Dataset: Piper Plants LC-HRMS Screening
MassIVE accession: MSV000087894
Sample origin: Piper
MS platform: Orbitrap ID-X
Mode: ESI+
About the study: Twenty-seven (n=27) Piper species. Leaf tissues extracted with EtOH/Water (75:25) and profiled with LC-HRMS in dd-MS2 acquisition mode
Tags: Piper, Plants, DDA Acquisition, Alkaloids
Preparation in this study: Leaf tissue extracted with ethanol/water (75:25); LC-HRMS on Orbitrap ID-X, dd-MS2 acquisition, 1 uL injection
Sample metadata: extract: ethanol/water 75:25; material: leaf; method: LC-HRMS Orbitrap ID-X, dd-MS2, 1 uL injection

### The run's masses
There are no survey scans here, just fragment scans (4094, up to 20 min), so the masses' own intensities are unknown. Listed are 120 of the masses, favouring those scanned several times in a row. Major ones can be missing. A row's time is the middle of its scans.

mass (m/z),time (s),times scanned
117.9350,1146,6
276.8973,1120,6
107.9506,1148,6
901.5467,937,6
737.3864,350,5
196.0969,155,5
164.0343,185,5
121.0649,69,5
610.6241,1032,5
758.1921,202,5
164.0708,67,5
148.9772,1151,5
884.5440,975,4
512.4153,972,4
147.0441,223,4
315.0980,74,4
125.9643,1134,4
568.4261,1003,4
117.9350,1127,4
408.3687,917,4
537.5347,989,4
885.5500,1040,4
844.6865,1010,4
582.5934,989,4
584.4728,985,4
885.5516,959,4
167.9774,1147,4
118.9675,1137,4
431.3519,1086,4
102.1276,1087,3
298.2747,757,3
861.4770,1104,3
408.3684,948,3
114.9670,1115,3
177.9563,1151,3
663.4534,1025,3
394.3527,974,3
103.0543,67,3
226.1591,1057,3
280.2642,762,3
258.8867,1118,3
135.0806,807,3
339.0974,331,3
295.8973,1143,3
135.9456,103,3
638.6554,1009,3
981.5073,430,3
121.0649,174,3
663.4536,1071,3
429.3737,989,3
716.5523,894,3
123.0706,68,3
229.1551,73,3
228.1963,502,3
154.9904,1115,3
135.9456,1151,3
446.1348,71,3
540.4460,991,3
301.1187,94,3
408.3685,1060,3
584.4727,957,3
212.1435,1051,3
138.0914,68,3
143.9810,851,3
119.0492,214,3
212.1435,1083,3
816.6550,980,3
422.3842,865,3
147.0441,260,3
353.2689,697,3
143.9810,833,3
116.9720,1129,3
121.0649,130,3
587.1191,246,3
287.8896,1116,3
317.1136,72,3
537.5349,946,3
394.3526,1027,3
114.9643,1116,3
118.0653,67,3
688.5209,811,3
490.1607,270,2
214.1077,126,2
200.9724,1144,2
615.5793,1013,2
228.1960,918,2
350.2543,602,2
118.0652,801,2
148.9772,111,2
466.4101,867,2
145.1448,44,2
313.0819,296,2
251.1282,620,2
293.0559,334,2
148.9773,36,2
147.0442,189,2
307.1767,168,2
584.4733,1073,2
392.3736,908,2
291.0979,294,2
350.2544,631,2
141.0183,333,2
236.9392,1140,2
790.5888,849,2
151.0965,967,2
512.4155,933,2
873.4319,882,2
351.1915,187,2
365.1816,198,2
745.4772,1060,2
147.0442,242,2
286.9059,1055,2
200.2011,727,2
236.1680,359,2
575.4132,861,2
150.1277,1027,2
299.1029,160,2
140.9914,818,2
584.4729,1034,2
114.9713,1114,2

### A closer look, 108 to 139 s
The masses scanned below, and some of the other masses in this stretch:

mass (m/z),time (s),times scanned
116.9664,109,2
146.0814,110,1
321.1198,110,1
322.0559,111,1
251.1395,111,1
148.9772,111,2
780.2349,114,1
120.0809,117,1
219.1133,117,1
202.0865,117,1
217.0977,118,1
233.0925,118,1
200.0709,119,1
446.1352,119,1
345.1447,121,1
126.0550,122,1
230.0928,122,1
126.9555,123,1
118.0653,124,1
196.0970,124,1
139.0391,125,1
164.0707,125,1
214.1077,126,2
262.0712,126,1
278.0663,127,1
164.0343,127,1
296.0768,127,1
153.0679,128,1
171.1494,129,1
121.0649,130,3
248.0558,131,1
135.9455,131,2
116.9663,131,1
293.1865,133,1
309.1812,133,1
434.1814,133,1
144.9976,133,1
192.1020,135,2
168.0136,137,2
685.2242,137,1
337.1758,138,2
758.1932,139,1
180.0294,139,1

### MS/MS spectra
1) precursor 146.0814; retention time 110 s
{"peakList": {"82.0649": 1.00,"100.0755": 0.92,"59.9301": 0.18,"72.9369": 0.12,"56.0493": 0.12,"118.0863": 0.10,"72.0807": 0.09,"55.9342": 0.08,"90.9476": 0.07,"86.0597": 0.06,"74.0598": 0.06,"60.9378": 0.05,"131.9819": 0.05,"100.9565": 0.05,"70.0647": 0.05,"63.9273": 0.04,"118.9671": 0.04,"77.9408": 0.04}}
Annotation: Ion C6H12NO3+, likely [M+H]+ of C6H11NO3; structure open. Class: Carboxylic acids and derivatives.
Peak formulas, by exact mass: 56.0493 C3H6N+ (C3H6O3 lost) | 70.0647 C4H8N+ (C2H4O3 lost) | 72.0807 C4H10N+ (C2H2O3 lost) | 74.0598 C3H8NO+ (C3H4O2 lost) | 82.0649 C5H8N+ (CH2O2 + H2O lost) | 86.0597 C4H8NO+ (C2H4O2 lost) | 100.0755 C5H10NO+ (CH2O2 lost) | 118.0863 C5H12NO2+ (CO lost)
Candidates for C6H11NO3 [M+H]+, with the chance of each: CN1CC(O)CC1C(=O)O, p=36% | O=C(O)C1CCC(O)CN1, p=7% | (4-hydroxy-1-methylpyrrolidin-2-yl) formate, CN1CC(O)CC1OC=O, p=4% | other, p=53%

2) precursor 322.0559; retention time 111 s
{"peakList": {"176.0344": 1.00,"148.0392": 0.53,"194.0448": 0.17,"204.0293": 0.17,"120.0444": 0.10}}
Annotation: Level 4: C14H12NO8+.
Peak formulas, by exact mass: 120.0444 C7H6NO+ | 148.0392 C8H6NO2+ (C6H6O6 lost) | 176.0344 C9H6NO3+ (C5H6O5 lost) | 194.0448 C9H8NO4+ (C5H4O4 lost) | 204.0293 C10H6NO4+ (C4H6O4 lost)

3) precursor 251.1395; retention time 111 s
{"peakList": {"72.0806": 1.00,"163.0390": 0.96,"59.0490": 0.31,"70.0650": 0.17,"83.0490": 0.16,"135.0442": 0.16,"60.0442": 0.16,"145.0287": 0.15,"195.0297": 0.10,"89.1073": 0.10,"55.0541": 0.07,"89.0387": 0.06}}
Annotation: Caffeoyl putrescin, NCCCCNC(=O)C=Cc1ccc(O)c(O)c1 or a close isomer (C13H18N2O3, [M+H]+).
Peak formulas, by exact mass: 55.0541 C4H7+ (C9H12N2O3 lost) | 59.0490 C3H7O+ (C10H12N2O2 lost) | 60.0442 C2H6NO+ (C11H13NO2 lost) | 70.0650 C4H8N+ (C9H11NO3 lost) | 72.0806 C4H10N+ (C9H9NO3 lost) | 83.0490 C5H7O+ (C8H12N2O2 lost) | 89.0387 C7H5+ (C6H14N2O3 lost) | 89.1073 C4H13N2+ (C9H6O3 lost) | 135.0442 C8H7O2+ (C5H12N2O lost) | 163.0390 C9H7O3+ (C4H12N2 lost)
Candidates for C13H18N2O3 [M+H]+, with the chance of each: Caffeoyl putrescin, NCCCCNC(=O)C=Cc1ccc(O)c(O)c1, p=34% | other, p=66%

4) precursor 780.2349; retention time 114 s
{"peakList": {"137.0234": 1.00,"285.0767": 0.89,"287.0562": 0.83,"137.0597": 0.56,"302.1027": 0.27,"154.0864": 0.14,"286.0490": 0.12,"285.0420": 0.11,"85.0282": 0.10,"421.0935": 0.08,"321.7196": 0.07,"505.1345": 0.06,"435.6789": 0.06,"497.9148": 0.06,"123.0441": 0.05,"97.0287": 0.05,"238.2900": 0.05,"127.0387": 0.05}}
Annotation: By mass alone: 154.0864 C8H12NO2+, 137.0597 C8H9O2+, 123.0441 C7H7O2+, 97.0287 C5H5O2+, 85.0282 C4H5O2+. No formula scored well. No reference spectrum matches.

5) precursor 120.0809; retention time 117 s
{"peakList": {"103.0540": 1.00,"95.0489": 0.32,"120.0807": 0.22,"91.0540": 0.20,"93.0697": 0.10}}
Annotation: Ion formula C8H10N+; adduct and structure open.
Peak formulas, by exact mass: 91.0540 C7H7+ (CH3N lost) | 93.0697 C7H9+ (HCN lost) | 103.0540 C8H7+ (NH3 lost) | 120.0807 C8H10N+ precursor

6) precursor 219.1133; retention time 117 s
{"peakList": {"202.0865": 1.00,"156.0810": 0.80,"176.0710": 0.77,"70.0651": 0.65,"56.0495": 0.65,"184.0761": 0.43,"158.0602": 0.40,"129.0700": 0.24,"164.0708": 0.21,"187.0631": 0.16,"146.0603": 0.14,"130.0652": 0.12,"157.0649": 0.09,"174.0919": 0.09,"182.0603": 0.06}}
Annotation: Ion C12H15N2O2+; neutral C12H14N2O2, RDBE 7; structure open.
Peak formulas, by exact mass: 56.0495 C3H6N+ (C9H9NO2 lost) | 70.0651 C4H8N+ (C8H7NO2 lost) | 129.0700 C10H9+ (C2H6N2O2 lost) | 130.0652 C9H8N+ (C3H7NO2 lost) | 146.0603 C9H8NO+ (C3H7NO lost) | 156.0810 C11H10N+ (CH5NO2 lost) | 157.0649 C11H9O+ (CH6N2O lost) | 158.0602 C10H8NO+ (C2H7NO lost) | 164.0708 C9H10NO2+ (C3H5N lost) | 174.0919 C11H12NO+ (CH3NO lost) | 176.0710 C10H10NO2+ (C2H5N lost) | 184.0761 C12H10NO+ (H2O + NH3 lost) | 187.0631 C11H9NO2+• | 202.0865 C12H12NO2+ (NH3 lost)

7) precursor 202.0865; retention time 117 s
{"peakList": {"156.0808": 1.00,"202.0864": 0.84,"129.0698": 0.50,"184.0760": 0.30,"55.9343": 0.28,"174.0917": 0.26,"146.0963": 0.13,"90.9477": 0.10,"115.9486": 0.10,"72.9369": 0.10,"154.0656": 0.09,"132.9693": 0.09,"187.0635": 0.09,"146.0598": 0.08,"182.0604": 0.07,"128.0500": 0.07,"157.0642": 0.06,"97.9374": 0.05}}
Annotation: Ion formula C12H12NO2+; adduct and structure open.
Peak formulas, by exact mass: 128.0500 C9H6N+ (C3H6O2 lost) | 129.0698 C10H9+ (C2H3NO2 lost) | 146.0598 C9H8NO+ (C3H4O lost) | 146.0963 C10H12N+ (C2O2 lost) | 154.0656 C11H8N+ (CH4O2 lost) | 156.0808 C11H10N+ (CH2O2 lost) | 157.0642 C11H9O+ (CH3NO lost) | 174.0917 C11H12NO+ (CO lost) | 184.0760 C12H10NO+ (H2O lost) | 202.0864 C12H12NO2+ precursor

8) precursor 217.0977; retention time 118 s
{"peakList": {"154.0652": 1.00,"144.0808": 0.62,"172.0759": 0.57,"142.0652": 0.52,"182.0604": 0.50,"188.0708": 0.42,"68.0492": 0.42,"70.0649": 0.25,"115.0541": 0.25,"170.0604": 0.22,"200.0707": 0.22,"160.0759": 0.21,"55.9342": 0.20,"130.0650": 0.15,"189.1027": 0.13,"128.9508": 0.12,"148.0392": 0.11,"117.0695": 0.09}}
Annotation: Ion C12H13N2O2+, likely [M+H]+ of C12H12N2O2; structure open.
Peak formulas, by exact mass: 68.0492 C4H6N+ (C8H7NO2 lost) | 70.0649 C4H8N+ (C8H5NO2 lost) | 115.0541 C9H7+ (C3H6N2O2 lost) | 117.0695 C9H9+ (C3H4N2O2 lost) | 130.0650 C9H8N+ (C3H5NO2 lost) | 142.0652 C10H8N+ (C2H5NO2 lost) | 144.0808 C10H10N+ (C2H3NO2 lost) | 148.0392 C8H6NO2+ (C4H7N lost) | 154.0652 C11H8N+ (CH5NO2 lost) | 160.0759 C10H10NO+ (C2H3NO lost) | 170.0604 C11H8NO+ (CH5NO lost) | 172.0759 C11H10NO+ (CH3NO lost) | 182.0604 C12H8NO+ (H2O + NH3 lost) | 188.0708 C11H10NO2+ (CH3N lost) | 189.1027 C11H13N2O+ (CO lost) | 200.0707 C12H10NO2+ (NH3 lost)

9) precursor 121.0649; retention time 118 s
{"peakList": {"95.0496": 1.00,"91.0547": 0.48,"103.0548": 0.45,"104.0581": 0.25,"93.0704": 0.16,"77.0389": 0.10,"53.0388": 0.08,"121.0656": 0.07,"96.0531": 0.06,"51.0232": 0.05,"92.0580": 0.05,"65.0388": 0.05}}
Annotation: Ion formula C8H9O+; adduct and structure open.
Peak formulas, by exact mass: 51.0232 C4H3+ (C4H6O lost) | 53.0388 C4H5+ (C4H4O lost) | 65.0388 C5H5+ (C3H4O lost) | 77.0389 C6H5+ (C2H4O lost) | 91.0547 C7H7+ (CH2O lost) | 93.0704 C7H9+ (CO lost) | 95.0496 C6H7O+ (C2H2 lost) | 103.0548 C8H7+ (H2O lost) | 121.0656 C8H9O+ precursor

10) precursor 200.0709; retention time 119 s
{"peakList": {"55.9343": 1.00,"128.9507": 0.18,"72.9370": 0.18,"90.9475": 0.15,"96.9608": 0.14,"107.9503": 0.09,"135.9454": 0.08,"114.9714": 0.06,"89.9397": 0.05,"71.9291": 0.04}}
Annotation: Comes out with scan 8, and together they fit one molecule, C12H12N2O2, as [M+H]+ there and [M+H-NH3]+ here. So this ion is probably C12H10NO2+.

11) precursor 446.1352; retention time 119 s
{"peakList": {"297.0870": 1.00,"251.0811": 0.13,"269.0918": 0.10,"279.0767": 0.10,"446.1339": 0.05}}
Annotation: No formula scored well. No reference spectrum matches.

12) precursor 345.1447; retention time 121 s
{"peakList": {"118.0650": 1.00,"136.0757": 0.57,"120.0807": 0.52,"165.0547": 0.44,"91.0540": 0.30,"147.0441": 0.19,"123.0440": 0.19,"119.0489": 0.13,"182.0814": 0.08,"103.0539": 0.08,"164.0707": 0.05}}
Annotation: Ion C18H21N2O5+, likely [M+H]+ of C18H20N2O5; structure open.
Peak formulas, by exact mass: 91.0540 C7H7+ | 103.0539 C8H7+ | 118.0650 C8H8N+ | 119.0489 C8H7O+ | 120.0807 C8H10N+ | 123.0440 C7H7O2+ | 136.0757 C8H10NO+ | 147.0441 C9H7O2+ (C9H14N2O3 lost) | 164.0707 C9H10NO2+ (C9H11NO3 lost) | 165.0547 C9H9O3+ (C9H12N2O2 lost) | 182.0814 C9H12NO3+ (C9H9NO2 lost)
Candidates for C18H20N2O5 [M+H]+, with the chance of each: NC(Cc1ccc(O)cc1)C(=O)OC(c1ccccc1)C(N)C(=O)O, p=13% | other, p=87%

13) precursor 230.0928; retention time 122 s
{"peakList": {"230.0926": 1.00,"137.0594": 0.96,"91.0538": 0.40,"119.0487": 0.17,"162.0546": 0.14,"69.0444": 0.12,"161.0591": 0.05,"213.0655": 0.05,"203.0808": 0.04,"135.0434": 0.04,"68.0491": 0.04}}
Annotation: Ion C12H12N3O2+; neutral C12H11N3O2, RDBE 9; structure open.
Peak formulas, by exact mass: 68.0491 C4H6N+ (C8H6N2O2 lost) | 69.0444 C3H5N2+ (C9H7NO2 lost) | 91.0538 C7H7+ (C5H5N3O2 lost) | 119.0487 C8H7O+ (C4H5N3O lost) | 135.0434 C8H7O2+ (C4H5N3 lost) | 137.0594 C8H9O2+ (C4H3N3 lost) | 161.0591 C10H9O2+ (C2H3N3 lost) | 162.0546 C9H8NO2+ (C3H4N2 lost) | 203.0808 C11H11N2O2+ (HCN lost) | 213.0655 C12H9N2O2+ (NH3 lost) | 230.0926 C12H12N3O2+ precursor

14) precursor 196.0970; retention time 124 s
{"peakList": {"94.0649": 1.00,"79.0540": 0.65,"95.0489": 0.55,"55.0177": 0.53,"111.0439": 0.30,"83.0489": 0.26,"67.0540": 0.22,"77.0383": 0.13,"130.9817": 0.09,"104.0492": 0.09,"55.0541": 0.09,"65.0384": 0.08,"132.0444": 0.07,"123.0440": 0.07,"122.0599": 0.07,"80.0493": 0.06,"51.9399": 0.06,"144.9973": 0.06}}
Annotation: Ion C10H14NO3+, likely [M+H]+ of C10H13NO3; structure open.
Peak formulas, by exact mass: 55.0177 C3H3O+ (C7H11NO2 lost) | 55.0541 C4H7+ (C6H7NO3 lost) | 65.0384 C5H5+ (C5H9NO3 lost) | 67.0540 C5H7+ (C5H7NO3 lost) | 77.0383 C6H5+ (C4H9NO3 lost) | 79.0540 C6H7+ (C4H7NO3 lost) | 80.0493 C5H6N+ (C5H8O3 lost) | 83.0489 C5H7O+ (C5H7NO2 lost) | 94.0649 C6H8N+ (C4H6O3 lost) | 95.0489 C6H7O+ (C4H7NO2 lost) | 104.0492 C7H6N+ (C3H8O3 lost) | 111.0439 C6H7O2+ (C4H7NO lost) | 122.0599 C7H8NO+ (C3H6O2 lost) | 123.0440 C7H7O2+ (C3H7NO lost) | 132.0444 C8H6NO+

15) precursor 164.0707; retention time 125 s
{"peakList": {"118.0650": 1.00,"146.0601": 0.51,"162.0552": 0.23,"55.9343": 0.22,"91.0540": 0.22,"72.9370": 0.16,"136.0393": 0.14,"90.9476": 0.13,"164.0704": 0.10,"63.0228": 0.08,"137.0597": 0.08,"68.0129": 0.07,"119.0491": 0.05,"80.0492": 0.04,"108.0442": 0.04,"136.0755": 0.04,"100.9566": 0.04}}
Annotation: Ion formula C9H10NO2+; adduct and structure open.
Peak formulas, by exact mass: 63.0228 C5H3+ (C4H7NO2 lost) | 68.0129 C3H2NO+ (C6H8O lost) | 80.0492 C5H6N+ (C4H4O2 lost) | 91.0540 C7H7+ (C2H3NO2 lost) | 108.0442 C6H6NO+ (C3H4O lost) | 118.0650 C8H8N+ (CH2O2 lost) | 119.0491 C8H7O+ (CH3NO lost) | 136.0393 C7H6NO2+ (C2H4 lost) | 136.0755 C8H10NO+ (CO lost) | 137.0597 C8H9O2+ (HCN lost) | 146.0601 C9H8NO+ (H2O lost) | 164.0704 C9H10NO2+ precursor
Candidates for C9H9NO2 [M+H]+, with the chance of each: 3,4-dihydroisoquinoline-6,7-diol, Oc1cc2c(cc1O)CCN=C2, p=15% | 3,4-dihydroisoquinoline-7,8-diol, Oc1ccc2c(c1O)C=NCC2, p=7% | other, p=78%

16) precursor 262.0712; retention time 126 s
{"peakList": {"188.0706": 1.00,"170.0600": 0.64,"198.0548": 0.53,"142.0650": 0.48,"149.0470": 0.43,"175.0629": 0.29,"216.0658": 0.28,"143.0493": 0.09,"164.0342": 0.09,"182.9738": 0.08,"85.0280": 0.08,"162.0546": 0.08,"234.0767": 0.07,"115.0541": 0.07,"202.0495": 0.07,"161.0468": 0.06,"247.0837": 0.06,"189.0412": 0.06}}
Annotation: Ion C13H12NO5+, likely [M+H]+ of C13H11NO5; structure open.
Peak formulas, by exact mass: 85.0280 C4H5O2+ (C9H7NO3 lost) | 115.0541 C9H7+ (C4H5NO5 lost) | 142.0650 C10H8N+ (C3H4O5 lost) | 143.0493 C10H7O+ (C3H5NO4 lost) | 149.0470 C8H7NO2+• | 162.0546 C9H8NO2+ (C4H4O3 lost) | 164.0342 C8H6NO3+ (C5H6O2 lost) | 170.0600 C11H8NO+ (C2H4O4 lost) | 175.0629 C10H9NO2+• | 188.0706 C11H10NO2+ (C2H2O3 lost) | 198.0548 C12H8NO2+ (CH2O2 + H2O lost) | 202.0495 C11H8NO3+ (C2H4O2 lost) | 216.0658 C12H10NO3+ (CH2O2 lost) | 234.0767 C12H12NO4+ (CO lost)

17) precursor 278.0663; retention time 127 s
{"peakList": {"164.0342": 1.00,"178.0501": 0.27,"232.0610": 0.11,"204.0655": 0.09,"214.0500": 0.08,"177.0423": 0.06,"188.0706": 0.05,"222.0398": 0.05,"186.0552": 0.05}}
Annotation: Ion formula C13H12NO6+; adduct and structure open.
Peak formulas, by exact mass: 164.0342 C8H6NO3+ (C5H6O3 lost) | 178.0501 C9H8NO3+ (C4H4O3 lost) | 186.0552 C11H8NO2+ (C2H4O4 lost) | 188.0706 C11H10NO2+ (C2H2O4 lost) | 204.0655 C11H10NO3+ (C2H2O3 lost) | 214.0500 C12H8NO3+ (CH2O2 + H2O lost) | 222.0398 C10H8NO5+ (C3H4O lost) | 232.0610 C12H10NO4+ (CH2O2 lost)

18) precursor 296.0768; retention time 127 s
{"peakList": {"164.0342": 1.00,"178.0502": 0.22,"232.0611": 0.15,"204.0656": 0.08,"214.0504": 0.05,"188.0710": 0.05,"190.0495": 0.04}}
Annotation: Ion formula probably C13H14NO7+.
Peak formulas, by exact mass: 164.0342 C8H6NO3+ (C5H8O4 lost) | 178.0502 C9H8NO3+ (C4H6O4 lost) | 188.0710 C11H10NO2+ (C2H4O5 lost) | 190.0495 C10H8NO3+ (C3H6O4 lost) | 204.0656 C11H10NO3+ (C2H4O4 lost) | 214.0504 C12H8NO3+ | 232.0611 C12H10NO4+ (CH2O2 + H2O lost)

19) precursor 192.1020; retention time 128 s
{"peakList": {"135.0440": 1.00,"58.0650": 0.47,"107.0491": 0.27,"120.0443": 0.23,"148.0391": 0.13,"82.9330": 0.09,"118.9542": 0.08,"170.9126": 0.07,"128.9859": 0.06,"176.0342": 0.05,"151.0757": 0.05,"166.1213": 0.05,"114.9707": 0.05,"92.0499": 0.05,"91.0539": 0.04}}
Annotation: Ion formula C11H14NO2+; adduct and structure open.
Peak formulas, by exact mass: 58.0650 C3H8N+ (C8H6O2 lost) | 91.0539 C7H7+ (C4H7NO2 lost) | 92.0499 C6H6N+ (C5H8O2 lost) | 107.0491 C7H7O+ (C4H7NO lost) | 120.0443 C7H6NO+ (C4H8O lost) | 135.0440 C8H7O2+ (C3H7N lost) | 148.0391 C8H6NO2+ (C3H8 lost) | 151.0757 C9H11O2+ (C2H3N lost)

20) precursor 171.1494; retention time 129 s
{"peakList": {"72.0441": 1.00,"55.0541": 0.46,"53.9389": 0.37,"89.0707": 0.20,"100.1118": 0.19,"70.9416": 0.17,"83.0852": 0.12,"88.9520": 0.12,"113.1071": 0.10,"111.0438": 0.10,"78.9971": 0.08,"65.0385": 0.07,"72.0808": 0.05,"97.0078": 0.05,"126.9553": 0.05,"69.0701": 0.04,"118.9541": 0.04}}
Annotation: Ion C9H19N2O+, likely [M+H]+ of C9H18N2O; structure open.
Peak formulas, by exact mass: 55.0541 C4H7+ (C5H12N2O lost) | 65.0385 C5H5+ | 69.0701 C5H9+ (C4H10N2O lost) | 72.0441 C3H6NO+ (C6H13N lost) | 72.0808 C4H10N+ (C5H9NO lost) | 83.0852 C6H11+ (C3H8N2O lost) | 89.0707 C3H9N2O+ (C6H10 lost) | 100.1118 C6H14N+ (C3H5NO lost) | 113.1071 C6H13N2+ (C3H6O lost)
Candidates for C9H18N2O [M+H]+, with the chance of each: 3-Cyclohexyl-1,1-dimethylurea, CN(C)C(=O)NC1CCCCC1, p=25% | other, p=75%

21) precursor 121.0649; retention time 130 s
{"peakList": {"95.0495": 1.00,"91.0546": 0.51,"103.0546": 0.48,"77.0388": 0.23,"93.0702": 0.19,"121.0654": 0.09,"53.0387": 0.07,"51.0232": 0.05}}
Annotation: Ion formula C8H9O+; adduct and structure open.
Peak formulas, by exact mass: 51.0232 C4H3+ (C4H6O lost) | 53.0387 C4H5+ (C4H4O lost) | 77.0388 C6H5+ (C2H4O lost) | 91.0546 C7H7+ (CH2O lost) | 93.0702 C7H9+ (CO lost) | 95.0495 C6H7O+ (C2H2 lost) | 103.0546 C8H7+ (H2O lost) | 121.0654 C8H9O+ precursor

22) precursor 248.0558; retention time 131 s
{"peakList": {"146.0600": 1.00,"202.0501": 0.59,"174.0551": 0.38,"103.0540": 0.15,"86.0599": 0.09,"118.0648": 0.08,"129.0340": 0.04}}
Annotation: Ion formula C12H10NO5+; adduct and structure open.
Peak formulas, by exact mass: 103.0540 C8H7+ (C4H3NO5 lost) | 118.0648 C8H8N+ (C4H2O5 lost) | 129.0340 C9H5O+ (C3H5NO4 lost) | 146.0600 C9H8NO+ (C3H2O4 lost) | 174.0551 C10H8NO2+ (C2H2O3 lost) | 202.0501 C11H8NO3+ (CH2O2 lost)

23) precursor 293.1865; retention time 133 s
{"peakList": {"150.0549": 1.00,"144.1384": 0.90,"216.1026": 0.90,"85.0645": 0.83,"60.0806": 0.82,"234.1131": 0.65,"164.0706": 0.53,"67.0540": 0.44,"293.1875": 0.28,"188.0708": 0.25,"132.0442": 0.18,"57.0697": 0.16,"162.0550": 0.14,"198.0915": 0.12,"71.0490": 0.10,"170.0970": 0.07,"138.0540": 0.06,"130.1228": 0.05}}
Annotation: Ion C16H25N2O3+, likely [M+H]+ of C16H24N2O3; structure open.
Peak formulas, by exact mass: 57.0697 C4H9+ | 60.0806 C3H10N+ | 67.0540 C5H7+ | 71.0490 C4H7O+ | 85.0645 C5H9O+ | 130.1228 C7H16NO+ (C9H9NO2 lost) | 132.0442 C8H6NO+ (C8H19NO2 lost) | 138.0540 C7H8NO2+ (C9H17NO lost) | 144.1384 C8H18NO+ (C8H7NO2 lost) | 150.0549 C8H8NO2+ (C8H17NO lost) | 162.0550 C9H8NO2+ (C7H17NO lost) | 164.0706 C9H10NO2+ (C7H15NO lost) | 198.0915 C13H12NO+ | 216.1026 C13H14NO2+ | 234.1131 C13H16NO3+ (C3H9N lost) | 293.1875 C16H25N2O3+ precursor

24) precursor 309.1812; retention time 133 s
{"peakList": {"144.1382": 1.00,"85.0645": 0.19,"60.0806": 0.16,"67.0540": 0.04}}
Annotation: C16H25N2O4+ fits the precursor's mass; [M+H]+ of C16H24N2O4. Structure not assigned.
Peak formulas, by exact mass: 60.0806 C3H10N+ | 67.0540 C5H7+ | 85.0645 C5H9O+ | 144.1382 C8H18NO+ (C8H7NO3 lost)

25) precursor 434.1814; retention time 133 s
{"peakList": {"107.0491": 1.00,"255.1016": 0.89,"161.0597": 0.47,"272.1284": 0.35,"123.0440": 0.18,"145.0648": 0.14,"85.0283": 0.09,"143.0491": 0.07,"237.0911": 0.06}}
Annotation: [M+H]+ of C22H27NO8; a weak lead is OCC1OC(Oc2ccc(CC3NCCc4cc(O)c(O)cc43)cc2)C(O)C(O)C1O or something close to it.
Peak formulas, by exact mass: 85.0283 C4H5O2+ | 107.0491 C7H7O+ | 123.0440 C7H7O2+ | 143.0491 C10H7O+ | 145.0648 C10H9O+ | 161.0597 C10H9O2+ | 237.0911 C16H13O2+ (C6H15NO6 lost) | 255.1016 C16H15O3+ (C6H13NO5 lost) | 272.1284 C16H18NO3+ (C6H10O5 lost)
Candidates for C22H27NO8 [M+H]+, with the chance of each: OCC1OC(Oc2ccc(CC3NCCc4cc(O)c(O)cc43)cc2)C(O)C(O)C1O, p=33% | other, p=67%

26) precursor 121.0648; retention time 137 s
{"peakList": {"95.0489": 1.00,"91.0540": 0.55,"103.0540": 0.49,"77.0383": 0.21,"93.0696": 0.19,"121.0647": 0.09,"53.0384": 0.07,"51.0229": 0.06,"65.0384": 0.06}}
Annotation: Ion formula C8H9O+; adduct and structure open.
Peak formulas, by exact mass: 51.0229 C4H3+ (C4H6O lost) | 53.0384 C4H5+ (C4H4O lost) | 65.0384 C5H5+ (C3H4O lost) | 77.0383 C6H5+ (C2H4O lost) | 91.0540 C7H7+ (CH2O lost) | 93.0696 C7H9+ (CO lost) | 95.0489 C6H7O+ (C2H2 lost) | 103.0540 C8H7+ (H2O lost) | 121.0647 C8H9O+ precursor

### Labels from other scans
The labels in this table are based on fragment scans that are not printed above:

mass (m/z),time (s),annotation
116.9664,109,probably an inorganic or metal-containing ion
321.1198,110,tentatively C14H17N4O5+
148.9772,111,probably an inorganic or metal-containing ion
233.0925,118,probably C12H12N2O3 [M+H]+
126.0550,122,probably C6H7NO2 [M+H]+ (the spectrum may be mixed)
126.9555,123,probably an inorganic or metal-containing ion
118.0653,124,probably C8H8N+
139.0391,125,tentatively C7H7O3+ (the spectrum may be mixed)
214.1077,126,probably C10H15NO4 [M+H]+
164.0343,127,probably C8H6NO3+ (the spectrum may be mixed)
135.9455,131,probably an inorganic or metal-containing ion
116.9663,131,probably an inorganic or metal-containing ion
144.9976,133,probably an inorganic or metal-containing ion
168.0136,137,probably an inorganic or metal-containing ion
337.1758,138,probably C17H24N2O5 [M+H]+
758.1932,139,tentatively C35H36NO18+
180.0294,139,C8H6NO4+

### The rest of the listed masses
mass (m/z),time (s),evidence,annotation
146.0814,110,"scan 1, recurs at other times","probably C6H11NO3 [M+H]+ (perhaps background, or a peak's tail)"
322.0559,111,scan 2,C14H12NO8+
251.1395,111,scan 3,"Caffeoyl putrescin or an isomer, C13H18N2O3 [M+H]+"
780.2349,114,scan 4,not assigned
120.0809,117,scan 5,C8H10N+
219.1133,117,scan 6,C12H15N2O2+
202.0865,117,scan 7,C12H12NO2+
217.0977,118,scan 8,probably C12H12N2O2 [M+H]+
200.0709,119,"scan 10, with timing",probably [M+H-NH3]+ of the molecule that gives 217.0977 (C12H12N2O2)
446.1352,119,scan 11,not assigned
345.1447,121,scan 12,probably C18H20N2O5 [M+H]+
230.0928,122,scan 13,C12H12N3O2+
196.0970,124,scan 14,probably C10H13NO3 [M+H]+
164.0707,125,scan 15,C9H10NO2+
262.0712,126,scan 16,probably C13H11NO5 [M+H]+
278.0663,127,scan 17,C13H12NO6+
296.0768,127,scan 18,tentatively C13H14NO7+
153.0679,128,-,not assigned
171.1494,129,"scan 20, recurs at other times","probably C9H18N2O [M+H]+ (perhaps background, or a peak's tail)"
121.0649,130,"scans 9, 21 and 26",C8H9O+
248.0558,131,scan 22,C12H10NO5+
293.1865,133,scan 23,probably C16H24N2O3 [M+H]+
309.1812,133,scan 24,probably C16H24N2O4 [M+H]+
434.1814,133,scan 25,"tentatively OCC1OC(Oc2ccc(CC3NCCc4cc(O)c(O)cc43)cc2)C(O)C(O)C1O or an isomer, C22H27NO8 [M+H]+"
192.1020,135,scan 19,C11H14NO2+
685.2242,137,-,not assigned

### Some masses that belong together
- At 118 s, 2 masses probably come from one molecule, C12H12N2O2: 217.0977 [M+H]+ and 200.0709 [M+H-NH3]+.